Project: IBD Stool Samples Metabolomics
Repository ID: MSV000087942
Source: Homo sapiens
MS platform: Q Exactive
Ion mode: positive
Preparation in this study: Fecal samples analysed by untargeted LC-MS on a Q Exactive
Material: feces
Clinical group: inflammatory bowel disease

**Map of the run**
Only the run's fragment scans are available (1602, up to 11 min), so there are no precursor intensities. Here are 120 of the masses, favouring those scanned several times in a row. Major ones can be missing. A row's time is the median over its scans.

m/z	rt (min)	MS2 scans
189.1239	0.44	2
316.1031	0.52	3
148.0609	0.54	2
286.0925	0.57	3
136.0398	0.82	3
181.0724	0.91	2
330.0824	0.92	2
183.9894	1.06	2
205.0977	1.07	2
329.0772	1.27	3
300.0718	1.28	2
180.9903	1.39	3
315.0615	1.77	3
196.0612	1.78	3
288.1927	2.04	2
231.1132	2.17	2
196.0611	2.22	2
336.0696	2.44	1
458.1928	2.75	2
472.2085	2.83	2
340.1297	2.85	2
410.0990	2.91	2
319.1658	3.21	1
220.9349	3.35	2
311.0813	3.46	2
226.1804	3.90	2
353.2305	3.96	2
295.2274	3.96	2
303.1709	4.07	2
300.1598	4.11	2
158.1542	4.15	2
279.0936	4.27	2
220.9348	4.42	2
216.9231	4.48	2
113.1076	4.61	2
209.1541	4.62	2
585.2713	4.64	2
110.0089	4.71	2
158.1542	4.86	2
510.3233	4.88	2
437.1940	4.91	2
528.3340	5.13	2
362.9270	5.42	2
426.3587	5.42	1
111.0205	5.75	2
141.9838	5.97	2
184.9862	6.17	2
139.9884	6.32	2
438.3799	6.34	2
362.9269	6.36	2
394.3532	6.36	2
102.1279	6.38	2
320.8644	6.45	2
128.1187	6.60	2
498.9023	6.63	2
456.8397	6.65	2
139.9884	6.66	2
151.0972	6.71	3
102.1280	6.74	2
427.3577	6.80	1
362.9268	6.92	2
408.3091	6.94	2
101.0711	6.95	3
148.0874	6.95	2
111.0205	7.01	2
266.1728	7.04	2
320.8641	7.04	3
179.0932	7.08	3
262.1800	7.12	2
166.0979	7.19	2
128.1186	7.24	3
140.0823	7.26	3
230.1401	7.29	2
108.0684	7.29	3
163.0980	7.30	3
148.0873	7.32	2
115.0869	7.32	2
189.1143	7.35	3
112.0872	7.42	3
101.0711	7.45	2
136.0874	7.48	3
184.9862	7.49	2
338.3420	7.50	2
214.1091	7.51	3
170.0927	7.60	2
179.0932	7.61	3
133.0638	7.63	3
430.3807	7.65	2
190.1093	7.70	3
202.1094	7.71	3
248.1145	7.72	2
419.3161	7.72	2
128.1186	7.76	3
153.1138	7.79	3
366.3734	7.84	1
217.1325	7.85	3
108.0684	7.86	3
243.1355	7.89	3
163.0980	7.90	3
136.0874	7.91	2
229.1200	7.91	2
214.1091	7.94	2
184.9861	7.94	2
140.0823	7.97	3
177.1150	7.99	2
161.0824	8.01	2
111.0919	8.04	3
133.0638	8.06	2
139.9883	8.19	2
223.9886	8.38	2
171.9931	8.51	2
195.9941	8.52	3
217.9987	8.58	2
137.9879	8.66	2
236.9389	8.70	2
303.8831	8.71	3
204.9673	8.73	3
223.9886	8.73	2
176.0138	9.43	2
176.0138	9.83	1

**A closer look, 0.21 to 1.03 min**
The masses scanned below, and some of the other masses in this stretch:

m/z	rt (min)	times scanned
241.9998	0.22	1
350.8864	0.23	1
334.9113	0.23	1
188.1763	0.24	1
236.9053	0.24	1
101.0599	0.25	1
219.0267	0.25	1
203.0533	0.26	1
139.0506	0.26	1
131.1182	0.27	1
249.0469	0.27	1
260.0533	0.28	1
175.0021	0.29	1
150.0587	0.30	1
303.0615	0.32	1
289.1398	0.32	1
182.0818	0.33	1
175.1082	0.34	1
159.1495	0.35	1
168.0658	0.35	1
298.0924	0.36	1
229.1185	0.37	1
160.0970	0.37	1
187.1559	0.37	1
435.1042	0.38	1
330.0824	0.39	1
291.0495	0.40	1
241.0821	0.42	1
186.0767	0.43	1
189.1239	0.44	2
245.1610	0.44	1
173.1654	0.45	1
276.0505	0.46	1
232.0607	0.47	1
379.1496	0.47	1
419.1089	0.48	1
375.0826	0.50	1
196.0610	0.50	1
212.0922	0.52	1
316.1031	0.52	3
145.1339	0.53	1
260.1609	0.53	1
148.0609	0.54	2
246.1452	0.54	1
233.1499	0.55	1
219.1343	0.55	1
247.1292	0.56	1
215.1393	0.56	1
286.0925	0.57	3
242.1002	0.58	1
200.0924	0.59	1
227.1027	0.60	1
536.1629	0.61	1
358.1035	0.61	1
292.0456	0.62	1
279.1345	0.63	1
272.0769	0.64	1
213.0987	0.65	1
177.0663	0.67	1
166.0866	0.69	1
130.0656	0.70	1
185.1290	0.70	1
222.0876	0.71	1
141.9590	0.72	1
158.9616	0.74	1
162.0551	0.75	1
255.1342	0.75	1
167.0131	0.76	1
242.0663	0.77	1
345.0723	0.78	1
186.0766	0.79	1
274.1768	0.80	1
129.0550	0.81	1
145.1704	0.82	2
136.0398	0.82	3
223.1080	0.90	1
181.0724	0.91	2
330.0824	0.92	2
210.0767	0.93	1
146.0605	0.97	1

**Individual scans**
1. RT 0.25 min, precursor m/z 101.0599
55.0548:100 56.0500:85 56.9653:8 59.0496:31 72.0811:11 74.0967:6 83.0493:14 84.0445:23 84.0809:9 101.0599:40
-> Ion C5H9O2+, likely [M+H]+ of C5H8O2; structure open. Estimated probability 0.98.
Annotated peaks: 55.0548 C4H7+; 59.0496 C3H7O+; 83.0493 C5H7O+; 101.0599 precursor
Ranked candidates for C5H8O2 [M+H]+: 5-valerolactone, O=C1CCCCO1 (0.24); 4-pentenoic acid, C=CCCC(=O)O (0.05); Gamma-Valerolactone, CC1CCC(=O)O1 (0.05); Glutaraldehyde, O=CCCCC=O (0.03); none of these (0.63)

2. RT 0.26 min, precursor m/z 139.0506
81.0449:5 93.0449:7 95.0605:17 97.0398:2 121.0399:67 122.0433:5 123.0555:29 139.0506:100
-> Formula C6H6N2O2, ion [M+H]+. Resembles Urocanic acid (O=C(O)C=Cc1c[nH]cn1) but not peak for peak; possibly an isomer.
Annotated peaks: 93.0449 C5H5N2+; 95.0605 C5H7N2+; 97.0398 C4H5N2O+; 121.0399 C6H5N2O+; 139.0506 precursor

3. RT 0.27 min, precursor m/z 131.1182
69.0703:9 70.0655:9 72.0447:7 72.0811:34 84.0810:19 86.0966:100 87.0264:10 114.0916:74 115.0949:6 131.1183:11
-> The ion is C6H15N2O+. Estimated probability 1.00.
Annotated peaks: 69.0703 C5H9+; 70.0655 C4H8N+; 72.0447 C3H6NO+; 72.0811 C4H10N+; 84.0810 C5H10N+; 86.0966 C5H12N+; 114.0916 C6H12NO+; 131.1183 precursor
Ranked candidates for C6H14N2O [M+H]+: N-acetylputrescine, CC(=O)NCCCCN (0.18); N-(5-aminopentyl)formamide, NCCCCCNC=O (0.04); none of these (0.78)

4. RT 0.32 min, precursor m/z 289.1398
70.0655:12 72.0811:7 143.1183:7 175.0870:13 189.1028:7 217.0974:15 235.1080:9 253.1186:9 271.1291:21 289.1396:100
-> Ion C12H21N2O6+, likely [M+H]+ of C12H20N2O6; structure open. Estimated probability 0.97.
Annotated peaks: 70.0655 C4H8N+; 72.0811 C4H10N+; 143.1183 C7H15N2O+; 175.0870 C10H11N2O+; 189.1028 C11H13N2O+; 217.0974 C12H13N2O2+; 235.1080 C12H15N2O3+; 253.1186 C12H17N2O4+; 271.1291 C12H19N2O5+; 289.1396 precursor
Ranked candidates for C12H20N2O6 [M+H]+: 4-[6-(2,3,4-trihydroxybutyl)pyrazin-2-yl]butane-1,2,3-triol, OCC(O)C(O)Cc1cncc(CC(O)C(O)CO)n1 (0.09); 4-[5-(2,3,4-trihydroxybutyl)pyrazin-2-yl]butane-1,2,3-triol, OCC(O)C(O)Cc1cnc(CC(O)C(O)CO)cn1 (in silico) (0.08); 1-[5-(3,4-dihydroxybutyl)pyrazin-2-yl]butane-1,2,3,4-tetrol, OCC(O)CCc1cnc(C(O)C(O)C(O)CO)cn1 (0.04); none of these (0.79)

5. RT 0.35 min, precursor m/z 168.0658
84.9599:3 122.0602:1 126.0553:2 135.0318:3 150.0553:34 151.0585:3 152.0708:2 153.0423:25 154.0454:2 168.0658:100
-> Ion C8H10NO3+, likely [M+H]+ of C8H9NO3; structure open. Estimated probability 0.86.
Annotated peaks: 126.0553 C6H8NO2+; 150.0553 C8H8NO2+; 153.0423 C7H7NO3+•; 168.0658 precursor
Ranked candidates for C8H9NO3 [M+H]+: 4-hydroxy-3-(methylamino)benzoic acid, CNc1cc(C(=O)O)ccc1O (0.15); none of these (0.85)

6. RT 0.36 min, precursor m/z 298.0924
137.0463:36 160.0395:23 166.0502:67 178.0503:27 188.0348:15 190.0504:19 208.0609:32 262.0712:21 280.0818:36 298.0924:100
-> The ion is C13H16NO7+. Estimated probability 1.00.
Annotated peaks: 160.0395 C9H6NO2+; 166.0502 C8H8NO3+; 178.0503 C9H8NO3+; 188.0348 C10H6NO3+; 190.0504 C10H8NO3+; 208.0609 C10H10NO4+; 262.0712 C13H12NO5+; 280.0818 C13H14NO6+; 298.0924 precursor
Ranked candidates for C13H17NO8 [M+H-H2O]+: O=C(O)c1ccc(O)c(NCC(=O)C(O)C(O)C(O)CO)c1 (in silico) (0.06); O=C(O)c1cc(NC2OC(CO)C(O)C(O)C2O)ccc1O (0.04); O=C(O)c1cccc(O)c1NCC(=O)C(O)C(O)C(O)CO (in silico) (0.03); none of these (0.87)

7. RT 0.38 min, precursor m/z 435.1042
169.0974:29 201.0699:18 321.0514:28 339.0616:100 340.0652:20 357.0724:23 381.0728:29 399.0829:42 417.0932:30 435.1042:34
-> Losses from the precursor: H2O to 417.0932, 2 H2O to 399.0829, 3 H2O to 381.0728. By mass alone: 169.0974 C8H13N2O2+. Formula: undetermined. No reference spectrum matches.

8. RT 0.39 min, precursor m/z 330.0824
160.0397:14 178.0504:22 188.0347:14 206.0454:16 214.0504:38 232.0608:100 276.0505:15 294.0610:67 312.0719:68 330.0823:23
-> The ion is C13H16NO9+. Estimated probability 1.00.
Annotated peaks: 160.0397 C9H6NO2+; 178.0504 C9H8NO3+; 188.0347 C10H6NO3+; 206.0454 C10H8NO4+; 214.0504 C12H8NO3+; 232.0608 C12H10NO4+; 276.0505 C13H10NO6+; 294.0610 C13H12NO7+; 312.0719 C13H14NO8+; 330.0823 precursor

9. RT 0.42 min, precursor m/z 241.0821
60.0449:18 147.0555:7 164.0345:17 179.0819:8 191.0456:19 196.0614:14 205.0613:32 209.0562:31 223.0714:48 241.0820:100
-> Ion C10H13N2O5+, likely [M+H]+ of C10H12N2O5; structure open. Estimated probability 0.82.
Annotated peaks: 60.0449 C2H6NO+; 147.0555 C8H7N2O+; 164.0345 C8H6NO3+; 179.0819 C9H11N2O2+; 191.0456 C9H7N2O3+; 196.0614 C9H10NO4+; 205.0613 C10H9N2O3+; 209.0562 C9H9N2O4+; 223.0714 C10H11N2O4+; 241.0820 precursor

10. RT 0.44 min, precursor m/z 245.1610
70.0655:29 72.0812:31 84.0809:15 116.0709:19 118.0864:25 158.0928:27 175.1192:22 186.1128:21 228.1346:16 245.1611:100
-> Ion C10H21N4O3+, likely [M+H]+ of C10H20N4O3; structure open. Estimated probability 0.86. Likely class: Carboxylic acids and derivatives.
Annotated peaks: 70.0655 C4H8N+; 72.0812 C4H10N+; 84.0809 C5H10N+; 116.0709 C5H10NO2+; 118.0864 C5H12NO2+; 158.0928 C6H12N3O2+; 175.1192 C6H15N4O2+; 186.1128 C9H16NO3+; 228.1346 C10H18N3O3+; 245.1611 precursor
Ranked candidates for C10H20N4O3 [M+H]+: C4:0 N-Acyl Arginine, CCCC(=O)NC(CCCNC(=N)N)C(=O)O (in silico) (0.07); CC(C)C(=O)NC(CCCNC(=N)N)C(=O)O (in silico) (0.04); none of these (0.89)

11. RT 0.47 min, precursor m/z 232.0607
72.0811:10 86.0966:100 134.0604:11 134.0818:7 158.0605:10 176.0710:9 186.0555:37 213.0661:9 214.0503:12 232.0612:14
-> Losses from the precursor: H2O to 214.0503, CH2O2 to 186.0555. By mass alone: 134.0818 C5H12NO3+. Formula: undetermined. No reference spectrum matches.

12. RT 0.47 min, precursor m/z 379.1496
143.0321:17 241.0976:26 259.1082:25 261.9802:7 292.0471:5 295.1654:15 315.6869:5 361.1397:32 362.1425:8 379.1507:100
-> Losses from the precursor: H2O to 361.1397. Formula: undetermined. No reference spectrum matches.

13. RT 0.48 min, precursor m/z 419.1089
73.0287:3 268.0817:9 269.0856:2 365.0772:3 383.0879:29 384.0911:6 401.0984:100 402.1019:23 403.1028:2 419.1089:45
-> Best ion formula, uncertain: C19H19N2O9+. Estimated probability 0.67.
Annotated peaks: 268.0817 C12H14NO6+; 383.0879 C19H15N2O7+; 401.0984 C19H17N2O8+; 419.1089 precursor

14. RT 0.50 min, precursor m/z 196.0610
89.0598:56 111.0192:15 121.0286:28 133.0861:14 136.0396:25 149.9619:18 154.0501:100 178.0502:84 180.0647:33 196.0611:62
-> Ion C9H10NO4+, likely [M+H]+ of C9H9NO4; structure open. Estimated probability 0.82.
Annotated peaks: 121.0286 C7H5O2+; 136.0396 C7H6NO2+; 154.0501 C7H8NO3+; 178.0502 C9H8NO3+; 196.0611 precursor
Ranked candidates for C9H9NO4 [M+H]+: N-Acetyl Mesalazine, CC(=O)Nc1ccc(O)c(C(=O)O)c1 (0.26); 4-acetamidosalicylic acid, CC(=O)Nc1ccc(C(=O)O)c(O)c1 (0.09); none of these (0.65)

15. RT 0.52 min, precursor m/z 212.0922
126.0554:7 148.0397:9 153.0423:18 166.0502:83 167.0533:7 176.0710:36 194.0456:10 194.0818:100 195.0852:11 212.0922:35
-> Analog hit: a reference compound | O=C(O)c1ccc(O)c(NCC(O)CO)c1 | [M+H]+ | delta -15.9949 | -O. That gives C10H13NO4 ([M+H]+). Likely change: one oxygen fewer (a deoxy form). Treat the relationship as a lead only.
Annotated peaks: 148.0397 C8H6NO2+; 153.0423 C7H7NO3+•; 166.0502 C8H8NO3+; 176.0710 C10H10NO2+; 194.0818 C10H12NO3+; 212.0922 precursor

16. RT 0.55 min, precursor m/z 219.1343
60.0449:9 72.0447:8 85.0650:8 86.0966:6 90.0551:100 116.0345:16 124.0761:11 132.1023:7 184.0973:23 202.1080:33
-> Ion C9H19N2O4+, likely [M+H]+ of C9H18N2O4; structure open. Estimated probability 0.96.
Annotated peaks: 60.0449 C2H6NO+; 72.0447 C3H6NO+; 85.0650 C5H9O+; 86.0966 C5H12N+; 90.0551 C3H8NO2+; 116.0345 C4H6NO3+; 124.0761 C7H10NO+; 132.1023 C6H14NO2+; 184.0973 C9H14NO3+; 202.1080 C9H16NO4+
Ranked candidates for C9H18N2O4 [M+H]+: Pantothenamide, CC(C)(CO)C(O)C(=O)NCCC(N)=O (0.47); CC(C)(CN)C(O)C(=O)NCCC(=O)O (0.04); none of these (0.49)

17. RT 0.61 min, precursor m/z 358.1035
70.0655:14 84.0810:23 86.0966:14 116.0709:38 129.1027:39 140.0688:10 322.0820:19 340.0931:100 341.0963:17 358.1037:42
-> Level 4: C17H15N3O6 | [M+H]+.
Annotated peaks: 70.0655 C4H8N+; 84.0810 C5H10N+; 116.0709 C5H10NO2+; 322.0820 C17H12N3O4+; 340.0931 C17H14N3O5+; 358.1037 precursor

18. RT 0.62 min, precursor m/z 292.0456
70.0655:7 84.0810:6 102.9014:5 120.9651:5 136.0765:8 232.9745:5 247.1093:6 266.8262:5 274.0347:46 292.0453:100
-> Losses from the precursor: H2O to 274.0347. By mass alone: 84.0810 C5H10N+, 70.0655 C4H8N+. Often a marker: 70.0655 (proline immonium); isomers are possible. Candidate ion formulas, none certain: C13H10NO7+ 0.93. The first would be C13H9NO7 as [M+H]+. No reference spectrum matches.

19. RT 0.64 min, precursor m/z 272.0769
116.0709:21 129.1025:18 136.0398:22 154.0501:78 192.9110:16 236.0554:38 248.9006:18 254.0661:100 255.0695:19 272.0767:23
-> Ion C11H14NO7+, likely [M+H]+ of C11H13NO7; structure open. Estimated probability 0.77.
Annotated peaks: 116.0709 C5H10NO2+; 136.0398 C7H6NO2+; 154.0501 C7H8NO3+; 236.0554 C11H10NO5+; 254.0661 C11H12NO6+; 272.0767 precursor

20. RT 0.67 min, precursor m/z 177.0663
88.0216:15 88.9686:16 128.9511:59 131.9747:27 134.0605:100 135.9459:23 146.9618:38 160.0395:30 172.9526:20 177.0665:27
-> Best ion formula, uncertain: C9H9N2O2+. Much of the strong signal is not assigned to this ion.

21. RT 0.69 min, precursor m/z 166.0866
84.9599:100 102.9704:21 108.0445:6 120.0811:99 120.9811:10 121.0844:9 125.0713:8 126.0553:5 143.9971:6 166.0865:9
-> The ion is C9H12NO2+. Much of the strong signal is not assigned to this ion.

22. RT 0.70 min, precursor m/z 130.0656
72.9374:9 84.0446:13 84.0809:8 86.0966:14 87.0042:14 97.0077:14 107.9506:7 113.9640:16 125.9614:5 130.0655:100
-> Best ion formula, uncertain: C9H8N+. This spectrum alone may not be enough to confirm it.

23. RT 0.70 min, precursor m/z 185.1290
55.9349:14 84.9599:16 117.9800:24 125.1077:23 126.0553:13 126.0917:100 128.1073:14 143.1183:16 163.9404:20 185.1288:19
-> Ion C9H17N2O2+, likely [M+H]+ of C9H16N2O2; structure open. Estimated probability 0.80.
Annotated peaks: 125.1077 C7H13N2+; 126.0553 C6H8NO2+; 126.0917 C7H12NO+; 128.1073 C7H14NO+; 143.1183 C7H15N2O+; 185.1288 precursor

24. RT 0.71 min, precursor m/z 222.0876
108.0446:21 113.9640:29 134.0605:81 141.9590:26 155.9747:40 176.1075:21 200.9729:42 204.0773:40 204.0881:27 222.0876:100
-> Best ion formula, uncertain: C10H12N3O3+.

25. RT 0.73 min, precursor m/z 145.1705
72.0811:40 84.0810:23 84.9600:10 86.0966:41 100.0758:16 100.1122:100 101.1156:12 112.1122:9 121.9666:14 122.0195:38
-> Ion C8H21N2+, likely [M+H]+ of C8H20N2; structure open. Estimated probability 0.89. Likely class: Organonitrogen compounds.
Annotated peaks: 72.0811 C4H10N+; 86.0966 C5H12N+; 100.1122 C6H14N+

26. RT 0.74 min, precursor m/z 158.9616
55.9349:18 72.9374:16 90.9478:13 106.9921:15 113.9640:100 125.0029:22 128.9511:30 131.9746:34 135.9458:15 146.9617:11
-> Reads as salt cluster ion. Estimated probability 0.80.

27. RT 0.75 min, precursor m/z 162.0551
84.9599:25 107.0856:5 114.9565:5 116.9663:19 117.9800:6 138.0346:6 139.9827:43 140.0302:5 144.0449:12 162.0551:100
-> Probably not a sample metabolite as such: magnesium adduct ion, MgC3H12N3OS+. Estimated probability 0.56.

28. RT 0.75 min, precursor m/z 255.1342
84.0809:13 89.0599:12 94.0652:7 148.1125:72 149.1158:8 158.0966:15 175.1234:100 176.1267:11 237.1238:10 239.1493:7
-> [M+H]+ of C12H18N2O4; best candidate, uncertain: pyrraline, NC(CCCCn1c(C=O)ccc1CO)C(=O)O. Estimated probability 0.69. Likely class: Carboxylic acids and derivatives.
Annotated peaks: 84.0809 C5H10N+; 89.0599 C4H9O2+; 94.0652 C6H8N+; 148.1125 C10H14N+; 158.0966 C11H12N+; 175.1234 C11H15N2+; 237.1238 C12H17N2O3+
Ranked candidates for C12H18N2O4 [M+H]+: pyrraline, NC(CCCCn1c(C=O)ccc1CO)C(=O)O (0.69); NC(CCCCc1cc(CO)[nH]c1C=O)C(=O)O (0.04); none of these (0.27)

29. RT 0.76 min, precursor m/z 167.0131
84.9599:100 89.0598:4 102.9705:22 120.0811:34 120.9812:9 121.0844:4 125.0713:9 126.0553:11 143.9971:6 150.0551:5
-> Probably not a sample metabolite as such: calcium adduct ion, CaC5H7N2O2+. Estimated probability 0.86.

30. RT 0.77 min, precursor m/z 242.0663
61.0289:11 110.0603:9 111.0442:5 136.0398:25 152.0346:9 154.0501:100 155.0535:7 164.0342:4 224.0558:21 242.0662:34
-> Ion C10H12NO6+, likely [M+H]+ of C10H11NO6; structure open. Estimated probability 0.97.
Annotated peaks: 61.0289 C2H5O2+; 110.0603 C6H8NO+; 111.0442 C6H7O2+; 136.0398 C7H6NO2+; 152.0346 C7H6NO3+; 154.0501 C7H8NO3+; 164.0342 C8H6NO3+; 224.0558 C10H10NO5+; 242.0662 precursor

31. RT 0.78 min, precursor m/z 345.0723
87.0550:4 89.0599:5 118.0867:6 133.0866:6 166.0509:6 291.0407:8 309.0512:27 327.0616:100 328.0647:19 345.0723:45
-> Best ion formula, uncertain: C16H13N2O7+. Estimated probability 0.60.
Annotated peaks: 166.0509 C8H8NO3+; 309.0512 C16H9N2O5+; 327.0616 C16H11N2O6+; 345.0723 precursor

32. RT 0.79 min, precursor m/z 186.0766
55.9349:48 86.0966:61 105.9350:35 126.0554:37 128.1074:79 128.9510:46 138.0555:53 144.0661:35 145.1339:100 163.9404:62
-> The ion is C8H12NO4+. A better scan would help confirm this. Much of the strong signal is not assigned to this ion.

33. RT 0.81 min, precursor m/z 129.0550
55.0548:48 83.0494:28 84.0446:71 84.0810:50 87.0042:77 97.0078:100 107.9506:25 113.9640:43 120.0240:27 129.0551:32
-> Losses from the precursor: CH2O2 to 83.0494, C2H2O3 to 55.0548. By mass alone: 84.0446 C4H6NO+, 83.0494 C5H7O+, 55.0548 C4H7+. Often a marker: 84.0446 (glutamate or glutamine fragment); isomers are possible. Formula: undetermined. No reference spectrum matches.

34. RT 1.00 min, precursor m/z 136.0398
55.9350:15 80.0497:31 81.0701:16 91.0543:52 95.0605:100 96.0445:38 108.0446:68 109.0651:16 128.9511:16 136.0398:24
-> Best ion formula, uncertain: C7H6NO2+.

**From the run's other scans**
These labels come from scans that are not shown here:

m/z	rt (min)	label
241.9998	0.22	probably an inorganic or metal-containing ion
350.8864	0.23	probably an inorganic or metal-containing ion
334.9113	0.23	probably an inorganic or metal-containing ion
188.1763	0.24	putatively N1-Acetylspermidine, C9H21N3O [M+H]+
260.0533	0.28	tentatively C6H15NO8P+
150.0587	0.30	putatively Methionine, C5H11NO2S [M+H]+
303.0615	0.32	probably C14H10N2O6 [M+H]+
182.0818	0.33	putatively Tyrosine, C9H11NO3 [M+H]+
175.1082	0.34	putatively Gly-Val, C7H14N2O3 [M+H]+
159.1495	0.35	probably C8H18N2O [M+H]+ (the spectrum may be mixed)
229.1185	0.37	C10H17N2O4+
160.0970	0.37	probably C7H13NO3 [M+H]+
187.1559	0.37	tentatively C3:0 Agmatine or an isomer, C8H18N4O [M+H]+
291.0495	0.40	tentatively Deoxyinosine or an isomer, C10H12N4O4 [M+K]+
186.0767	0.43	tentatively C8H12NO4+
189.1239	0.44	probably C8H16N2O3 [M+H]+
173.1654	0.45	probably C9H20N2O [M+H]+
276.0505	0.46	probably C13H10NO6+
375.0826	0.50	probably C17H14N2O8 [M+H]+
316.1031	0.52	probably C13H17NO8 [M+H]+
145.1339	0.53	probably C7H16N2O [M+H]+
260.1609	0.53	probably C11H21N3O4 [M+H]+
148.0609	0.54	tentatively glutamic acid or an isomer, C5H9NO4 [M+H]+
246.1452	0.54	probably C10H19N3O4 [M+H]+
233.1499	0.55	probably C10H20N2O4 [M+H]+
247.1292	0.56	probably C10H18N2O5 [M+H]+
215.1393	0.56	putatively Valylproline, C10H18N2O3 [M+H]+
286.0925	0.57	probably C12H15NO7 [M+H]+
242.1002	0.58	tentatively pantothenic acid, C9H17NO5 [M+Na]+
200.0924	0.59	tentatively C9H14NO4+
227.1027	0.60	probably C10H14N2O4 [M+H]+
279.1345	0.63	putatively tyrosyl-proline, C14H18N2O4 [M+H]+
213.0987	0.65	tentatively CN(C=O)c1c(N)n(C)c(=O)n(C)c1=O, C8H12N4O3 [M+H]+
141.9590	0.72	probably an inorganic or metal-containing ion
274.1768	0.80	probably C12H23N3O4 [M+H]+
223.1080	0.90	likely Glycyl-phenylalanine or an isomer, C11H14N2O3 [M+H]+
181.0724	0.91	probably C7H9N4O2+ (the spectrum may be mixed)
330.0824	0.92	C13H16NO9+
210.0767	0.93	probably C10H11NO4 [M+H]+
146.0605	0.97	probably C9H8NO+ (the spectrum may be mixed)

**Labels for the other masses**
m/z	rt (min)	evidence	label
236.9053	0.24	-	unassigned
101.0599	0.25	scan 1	probably C5H8O2 [M+H]+
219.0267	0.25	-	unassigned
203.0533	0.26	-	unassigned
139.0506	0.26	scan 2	tentatively Urocanic acid or an isomer, C6H6N2O2 [M+H]+
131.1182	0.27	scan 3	C6H15N2O+
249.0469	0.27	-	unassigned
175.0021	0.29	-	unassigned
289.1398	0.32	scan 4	probably C12H20N2O6 [M+H]+
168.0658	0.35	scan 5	probably C8H9NO3 [M+H]+
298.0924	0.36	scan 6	C13H16NO7+
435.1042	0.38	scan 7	unassigned
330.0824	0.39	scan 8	C13H16NO9+
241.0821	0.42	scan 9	probably C10H12N2O5 [M+H]+
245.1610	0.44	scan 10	probably C10H20N4O3 [M+H]+
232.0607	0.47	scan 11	unassigned
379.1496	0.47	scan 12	unassigned
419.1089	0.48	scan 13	tentatively C19H19N2O9+
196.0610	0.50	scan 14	probably C9H9NO4 [M+H]+
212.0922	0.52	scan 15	probably C10H13NO4 [M+H]+
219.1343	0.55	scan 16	probably C9H18N2O4 [M+H]+
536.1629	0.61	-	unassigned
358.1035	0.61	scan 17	probably C17H15N3O6 [M+H]+
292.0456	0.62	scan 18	unassigned
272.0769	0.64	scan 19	probably C11H13NO7 [M+H]+
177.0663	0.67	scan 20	tentatively C9H9N2O2+ (the spectrum may be mixed)
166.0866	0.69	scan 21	probably C9H12NO2+ (the spectrum may be mixed)
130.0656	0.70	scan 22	tentatively C9H8N+
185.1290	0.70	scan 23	probably C9H16N2O2 [M+H]+
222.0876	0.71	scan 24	tentatively C10H12N3O3+
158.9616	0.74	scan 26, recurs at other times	probably a salt cluster ion (perhaps background, or a peak's tail)
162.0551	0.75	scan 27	probably a magnesium adduct ion
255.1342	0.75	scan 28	tentatively pyrraline, C12H18N2O4 [M+H]+
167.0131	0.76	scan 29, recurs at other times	probably a calcium adduct ion (perhaps background, or a peak's tail)
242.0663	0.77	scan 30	probably C10H11NO6 [M+H]+
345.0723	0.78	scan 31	tentatively C16H13N2O7+
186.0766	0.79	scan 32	probably C8H12NO4+ (the spectrum may be mixed)
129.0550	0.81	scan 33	unassigned
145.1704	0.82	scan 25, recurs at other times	probably C8H20N2 [M+H]+ (perhaps background, or a peak's tail)
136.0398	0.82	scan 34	tentatively C7H6NO2+